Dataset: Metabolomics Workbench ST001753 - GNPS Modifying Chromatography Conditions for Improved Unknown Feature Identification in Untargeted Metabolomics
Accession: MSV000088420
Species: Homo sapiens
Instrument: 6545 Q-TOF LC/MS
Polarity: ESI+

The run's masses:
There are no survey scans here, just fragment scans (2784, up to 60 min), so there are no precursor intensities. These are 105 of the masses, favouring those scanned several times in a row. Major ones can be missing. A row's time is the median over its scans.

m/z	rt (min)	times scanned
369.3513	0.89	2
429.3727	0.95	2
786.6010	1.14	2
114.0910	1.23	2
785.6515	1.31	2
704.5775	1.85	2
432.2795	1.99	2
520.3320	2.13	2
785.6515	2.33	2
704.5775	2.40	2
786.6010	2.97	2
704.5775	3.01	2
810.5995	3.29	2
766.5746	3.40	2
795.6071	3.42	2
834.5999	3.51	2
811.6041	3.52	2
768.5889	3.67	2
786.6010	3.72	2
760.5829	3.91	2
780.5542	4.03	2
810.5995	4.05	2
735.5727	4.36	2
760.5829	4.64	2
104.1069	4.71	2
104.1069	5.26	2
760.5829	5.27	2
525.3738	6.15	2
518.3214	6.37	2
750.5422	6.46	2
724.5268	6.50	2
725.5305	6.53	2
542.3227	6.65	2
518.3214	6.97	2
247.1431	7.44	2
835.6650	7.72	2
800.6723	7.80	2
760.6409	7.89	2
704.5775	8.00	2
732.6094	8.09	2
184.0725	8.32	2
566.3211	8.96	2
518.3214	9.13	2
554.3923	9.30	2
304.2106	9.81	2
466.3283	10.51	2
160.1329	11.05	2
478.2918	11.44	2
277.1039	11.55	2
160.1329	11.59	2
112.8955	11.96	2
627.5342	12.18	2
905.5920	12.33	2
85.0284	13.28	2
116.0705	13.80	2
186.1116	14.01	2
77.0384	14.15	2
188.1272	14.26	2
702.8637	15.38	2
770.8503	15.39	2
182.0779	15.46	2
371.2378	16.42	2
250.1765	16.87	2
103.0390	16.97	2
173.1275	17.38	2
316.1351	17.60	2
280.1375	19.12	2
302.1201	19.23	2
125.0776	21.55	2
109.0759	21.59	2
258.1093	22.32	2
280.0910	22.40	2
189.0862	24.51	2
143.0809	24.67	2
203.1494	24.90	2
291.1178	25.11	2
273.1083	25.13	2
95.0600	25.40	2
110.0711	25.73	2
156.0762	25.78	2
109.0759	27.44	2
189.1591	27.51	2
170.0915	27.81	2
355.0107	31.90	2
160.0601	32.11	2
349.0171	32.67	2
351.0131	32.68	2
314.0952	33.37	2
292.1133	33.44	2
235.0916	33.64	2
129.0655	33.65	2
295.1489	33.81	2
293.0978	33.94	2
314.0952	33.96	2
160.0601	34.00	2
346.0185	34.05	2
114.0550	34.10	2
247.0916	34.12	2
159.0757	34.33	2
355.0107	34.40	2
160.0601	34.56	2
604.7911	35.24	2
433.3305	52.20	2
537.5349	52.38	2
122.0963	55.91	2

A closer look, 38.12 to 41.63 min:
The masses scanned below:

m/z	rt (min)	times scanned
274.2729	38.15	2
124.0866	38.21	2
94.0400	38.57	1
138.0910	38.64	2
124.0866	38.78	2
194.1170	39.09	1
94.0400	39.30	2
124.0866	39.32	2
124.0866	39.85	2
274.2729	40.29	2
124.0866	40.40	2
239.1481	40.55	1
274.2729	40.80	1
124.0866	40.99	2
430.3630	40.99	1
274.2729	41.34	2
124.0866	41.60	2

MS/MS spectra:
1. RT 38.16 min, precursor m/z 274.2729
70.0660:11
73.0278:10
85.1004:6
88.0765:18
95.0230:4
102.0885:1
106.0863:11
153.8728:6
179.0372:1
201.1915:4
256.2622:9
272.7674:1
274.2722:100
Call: Level 3: C16H35NO2 | [M+H]+ | Lauryldiethanolamine or isomer | CCCCCCCCCCCCN(CCO)CCO Branching and double-bond position are not determined by this spectrum.
Peaks:
  m/z 70.0660 C4H8N+
  m/z 85.1004 C6H13+
  m/z 88.0765 C4H10NO+
  m/z 106.0863 C4H12NO2+
  m/z 256.2622 C16H34NO+
  m/z 274.2722 C16H36NO2+ precursor

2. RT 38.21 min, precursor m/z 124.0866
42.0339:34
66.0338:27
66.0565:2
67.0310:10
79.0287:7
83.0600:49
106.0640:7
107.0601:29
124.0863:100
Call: Ion formula C6H10N3+; adduct and structure open. (p = 1.00).
Peaks:
  m/z 42.0339 C2H4N+
  m/z 66.0338 C4H4N+
  m/z 79.0287 C4H3N2+
  m/z 83.0600 C4H7N2+
  m/z 107.0601 C6H7N2+
  m/z 124.0863 C6H10N3+ precursor

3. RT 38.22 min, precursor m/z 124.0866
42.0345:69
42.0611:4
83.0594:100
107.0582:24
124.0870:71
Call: Ion formula C6H10N3+; adduct and structure open. (p = 1.00).
Peaks:
  m/z 42.0345 C2H4N+
  m/z 83.0594 C4H7N2+
  m/z 124.0870 C6H10N3+ precursor

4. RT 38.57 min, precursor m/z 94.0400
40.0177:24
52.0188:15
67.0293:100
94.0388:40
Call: Likely formula C4H3N3 ([M+H]+, ion C4H4N3+). (p = 0.99).
Peaks:
  m/z 40.0177 C2H2N+
  m/z 52.0188 C3H2N+
  m/z 67.0293 C3H3N2+
  m/z 94.0388 C4H4N3+ precursor

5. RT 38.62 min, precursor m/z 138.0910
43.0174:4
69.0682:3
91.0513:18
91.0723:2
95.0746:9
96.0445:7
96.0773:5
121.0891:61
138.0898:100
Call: Ion formula C8H12NO+; adduct and structure open. (p = 0.98).
Peaks:
  m/z 43.0174 C2H3O+
  m/z 96.0445 C5H6NO+
  m/z 121.0891 C8H11N+•
  m/z 138.0898 C8H12NO+ precursor
Ranked candidates for C8H12NO [M]+:
  1-hydroxy-2,3,6-trimethylpyridin-1-ium, Cc1ccc(C)[n+](O)c1C: 0.06
  1-hydroxy-3,4,5-trimethylpyridin-1-ium, Cc1c[n+](O)cc(C)c1C: 0.05
  none of these: 0.89

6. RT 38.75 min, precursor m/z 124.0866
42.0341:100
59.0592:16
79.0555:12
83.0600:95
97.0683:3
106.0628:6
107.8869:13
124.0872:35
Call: Ion formula C6H10N3+; adduct and structure open. (p = 1.00).
Peaks:
  m/z 42.0341 C2H4N+
  m/z 59.0592 C2H7N2+
  m/z 83.0600 C4H7N2+
  m/z 124.0872 C6H10N3+ precursor

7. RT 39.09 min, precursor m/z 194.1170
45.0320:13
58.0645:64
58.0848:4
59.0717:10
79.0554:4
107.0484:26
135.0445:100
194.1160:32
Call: Tentatively (4-carboxyphenyl)methyl-trimethylazanium, C[N+](C)(C)Cc1ccc(C(=O)O)cc1 or a related isomer (C11H16NO2, [M]+). (p = 0.52).
Peaks:
  m/z 58.0645 C3H8N+
  m/z 107.0484 C7H7O+
  m/z 135.0445 C8H7O2+
  m/z 194.1160 C11H16NO2+ precursor
Ranked candidates for C11H16NO2 [M]+:
  (4-carboxyphenyl)methyl-trimethylazanium, C[N+](C)(C)Cc1ccc(C(=O)O)cc1: 0.34
  (3-carboxyphenyl)methyl-trimethylazanium, C[N+](C)(C)Cc1cccc(C(=O)O)c1: 0.06
  none of these: 0.60

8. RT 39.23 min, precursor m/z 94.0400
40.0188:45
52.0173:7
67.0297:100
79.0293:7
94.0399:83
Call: Likely formula C4H3N3 ([M+H]+, ion C4H4N3+). (p = 0.99).
Peaks:
  m/z 40.0188 C2H2N+
  m/z 52.0173 C3H2N+
  m/z 67.0297 C3H3N2+
  m/z 94.0399 C4H4N3+ precursor

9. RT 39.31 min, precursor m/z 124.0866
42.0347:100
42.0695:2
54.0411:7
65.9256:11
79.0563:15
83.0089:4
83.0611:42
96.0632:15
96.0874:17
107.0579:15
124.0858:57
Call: Ion formula C6H10N3+; adduct and structure open. A better scan would help confirm this. (p = 0.98).
Peaks:
  m/z 42.0347 C2H4N+
  m/z 83.0611 C4H7N2+
  m/z 124.0858 C6H10N3+ precursor

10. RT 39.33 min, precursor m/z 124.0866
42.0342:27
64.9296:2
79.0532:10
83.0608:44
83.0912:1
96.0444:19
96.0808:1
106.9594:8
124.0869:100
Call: Ion formula C6H10N3+; adduct and structure open. (p = 1.00).
Peaks:
  m/z 42.0342 C2H4N+
  m/z 83.0608 C4H7N2+
  m/z 124.0869 C6H10N3+ precursor

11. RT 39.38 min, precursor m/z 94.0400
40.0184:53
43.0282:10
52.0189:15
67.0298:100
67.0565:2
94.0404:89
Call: Likely formula C4H3N3 ([M+H]+, ion C4H4N3+). (p = 0.99).
Peaks:
  m/z 40.0184 C2H2N+
  m/z 52.0189 C3H2N+
  m/z 67.0298 C3H3N2+
  m/z 94.0404 C4H4N3+ precursor

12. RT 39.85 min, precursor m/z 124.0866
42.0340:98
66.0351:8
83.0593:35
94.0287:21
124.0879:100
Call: Ion formula C6H10N3+; adduct and structure open. (p = 1.00). Likely class: Organonitrogen compounds.
Peaks:
  m/z 42.0340 C2H4N+
  m/z 83.0593 C4H7N2+
  m/z 124.0879 C6H10N3+ precursor

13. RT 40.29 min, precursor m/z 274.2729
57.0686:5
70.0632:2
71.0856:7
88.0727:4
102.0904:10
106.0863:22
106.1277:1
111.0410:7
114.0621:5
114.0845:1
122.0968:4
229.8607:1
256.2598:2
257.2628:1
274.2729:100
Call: Likely formula C16H35NO2 ([M+H]+, ion C16H36NO2+). (p = 0.94).
Peaks:
  m/z 71.0856 C5H11+
  m/z 102.0904 C5H12NO+
  m/z 106.0863 C4H12NO2+
  m/z 274.2729 C16H36NO2+ precursor
Ranked candidates:
  Lauryldiethanolamine, CCCCCCCCCCCCN(CCO)CCO as [M+H]+: 0.33
  Palmitic acid, CCCCCCCCCCCCCCCC(=O)O as [M+NH4]+: 0.28
  none of these: 0.39

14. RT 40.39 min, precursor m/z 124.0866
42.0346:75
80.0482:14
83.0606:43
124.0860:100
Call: Ion formula C6H10N3+; adduct and structure open. (p = 1.00).
Peaks:
  m/z 42.0346 C2H4N+
  m/z 80.0482 C5H6N+
  m/z 83.0606 C4H7N2+
  m/z 124.0860 C6H10N3+ precursor

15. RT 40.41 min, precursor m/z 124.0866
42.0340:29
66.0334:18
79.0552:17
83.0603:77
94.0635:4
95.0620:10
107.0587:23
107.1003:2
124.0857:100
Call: Ion formula C6H10N3+; adduct and structure open. (p = 1.00).
Peaks:
  m/z 42.0340 C2H4N+
  m/z 66.0334 C4H4N+
  m/z 83.0603 C4H7N2+
  m/z 124.0857 C6H10N3+ precursor

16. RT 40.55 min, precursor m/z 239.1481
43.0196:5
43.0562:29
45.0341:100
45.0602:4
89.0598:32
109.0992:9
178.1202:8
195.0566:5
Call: Likely formula C10H22O6 ([M+H]+, ion C10H23O6+). (p = 0.96).
Peaks:
  m/z 45.0341 C2H5O+
  m/z 89.0598 C4H9O2+
Ranked candidates for C10H22O6 [M+H]+:
  pentaethylene glycol, OCCOCCOCCOCCOCCO: 0.25
  none of these: 0.75

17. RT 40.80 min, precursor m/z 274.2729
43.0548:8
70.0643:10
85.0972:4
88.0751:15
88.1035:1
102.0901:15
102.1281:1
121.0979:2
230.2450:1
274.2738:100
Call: Ion formula C16H36NO2+; adduct and structure open. (p = 1.00).
Peaks:
  m/z 43.0548 C3H7+
  m/z 274.2738 C16H36NO2+ precursor

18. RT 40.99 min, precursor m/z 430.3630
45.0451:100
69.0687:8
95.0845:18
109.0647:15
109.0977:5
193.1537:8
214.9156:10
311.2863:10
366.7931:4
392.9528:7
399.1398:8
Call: Ranked ion formulas (unconfirmed): C23H48N3O4+ 0.54. Top candidate: [M+H]+ of C23H47N3O4. Assuming C23H48N3O4+: assigned ions: 193.1537 C8H21N2O3+, 109.0647 C7H9O+, 95.0845 C7H11+, 69.0687 C5H9+. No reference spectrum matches.

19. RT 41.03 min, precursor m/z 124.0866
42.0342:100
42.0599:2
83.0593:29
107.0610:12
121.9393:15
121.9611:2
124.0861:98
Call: Ion formula C6H10N3+; adduct and structure open. (p = 1.00).
Peaks:
  m/z 42.0342 C2H4N+
  m/z 83.0593 C4H7N2+
  m/z 107.0610 C6H7N2+
  m/z 124.0861 C6H10N3+ precursor

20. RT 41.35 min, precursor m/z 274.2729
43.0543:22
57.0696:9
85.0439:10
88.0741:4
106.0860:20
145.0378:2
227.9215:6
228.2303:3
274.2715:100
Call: Likely formula C16H35NO2 ([M+H]+, ion C16H36NO2+). (p = 0.95).
Peaks:
  m/z 43.0543 C3H7+
  m/z 57.0696 C4H9+
  m/z 106.0860 C4H12NO2+
  m/z 228.2303 C14H30NO+
  m/z 274.2715 C16H36NO2+ precursor
Ranked candidates:
  Lauryldiethanolamine, CCCCCCCCCCCCN(CCO)CCO as [M+H]+: 0.30
  Palmitic acid, CCCCCCCCCCCCCCCC(=O)O as [M+NH4]+: 0.07
  none of these: 0.63

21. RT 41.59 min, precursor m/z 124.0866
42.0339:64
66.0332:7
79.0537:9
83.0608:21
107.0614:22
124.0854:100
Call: Ion formula C6H10N3+; adduct and structure open. (p = 1.00).
Peaks:
  m/z 42.0339 C2H4N+
  m/z 66.0332 C4H4N+
  m/z 83.0608 C4H7N2+
  m/z 124.0854 C6H10N3+ precursor

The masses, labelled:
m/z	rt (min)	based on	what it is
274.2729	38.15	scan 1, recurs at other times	tentatively Lauryldiethanolamine or an isomer, C16H35NO2 [M+H]+, usually a lab contaminant (perhaps background, or a peak's tail)
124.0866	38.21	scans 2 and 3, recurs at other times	C6H10N3+ (perhaps background, or a peak's tail)
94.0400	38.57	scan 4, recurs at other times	probably C4H3N3 [M+H]+ (perhaps background, or a peak's tail)
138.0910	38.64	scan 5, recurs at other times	C8H12NO+ (perhaps background, or a peak's tail)
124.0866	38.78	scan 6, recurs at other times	C6H10N3+ (perhaps background, or a peak's tail)
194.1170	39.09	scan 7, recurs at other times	tentatively (4-carboxyphenyl)methyl-trimethylazanium or an isomer, C11H16NO2 [M]+, usually a lab contaminant (perhaps background, or a peak's tail)
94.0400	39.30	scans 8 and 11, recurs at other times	probably C4H3N3 [M+H]+ (perhaps background, or a peak's tail)
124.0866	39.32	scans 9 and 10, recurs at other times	probably C6H10N3+ (perhaps background, or a peak's tail)
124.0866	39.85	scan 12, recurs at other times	C6H10N3+ (perhaps background, or a peak's tail)
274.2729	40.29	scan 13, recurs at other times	probably C16H35NO2 [M+H]+ (perhaps background, or a peak's tail)
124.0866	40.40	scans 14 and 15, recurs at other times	C6H10N3+ (perhaps background, or a peak's tail)
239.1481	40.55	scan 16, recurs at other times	probably C10H22O6 [M+H]+ (perhaps background, or a peak's tail)
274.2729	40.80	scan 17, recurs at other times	C16H36NO2+ (perhaps background, or a peak's tail)
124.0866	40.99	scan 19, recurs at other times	C6H10N3+ (perhaps background, or a peak's tail)
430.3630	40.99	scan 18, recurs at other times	unassigned (perhaps background, or a peak's tail)
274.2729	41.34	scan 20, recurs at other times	probably C16H35NO2 [M+H]+ (perhaps background, or a peak's tail)
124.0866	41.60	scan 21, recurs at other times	C6H10N3+ (perhaps background, or a peak's tail)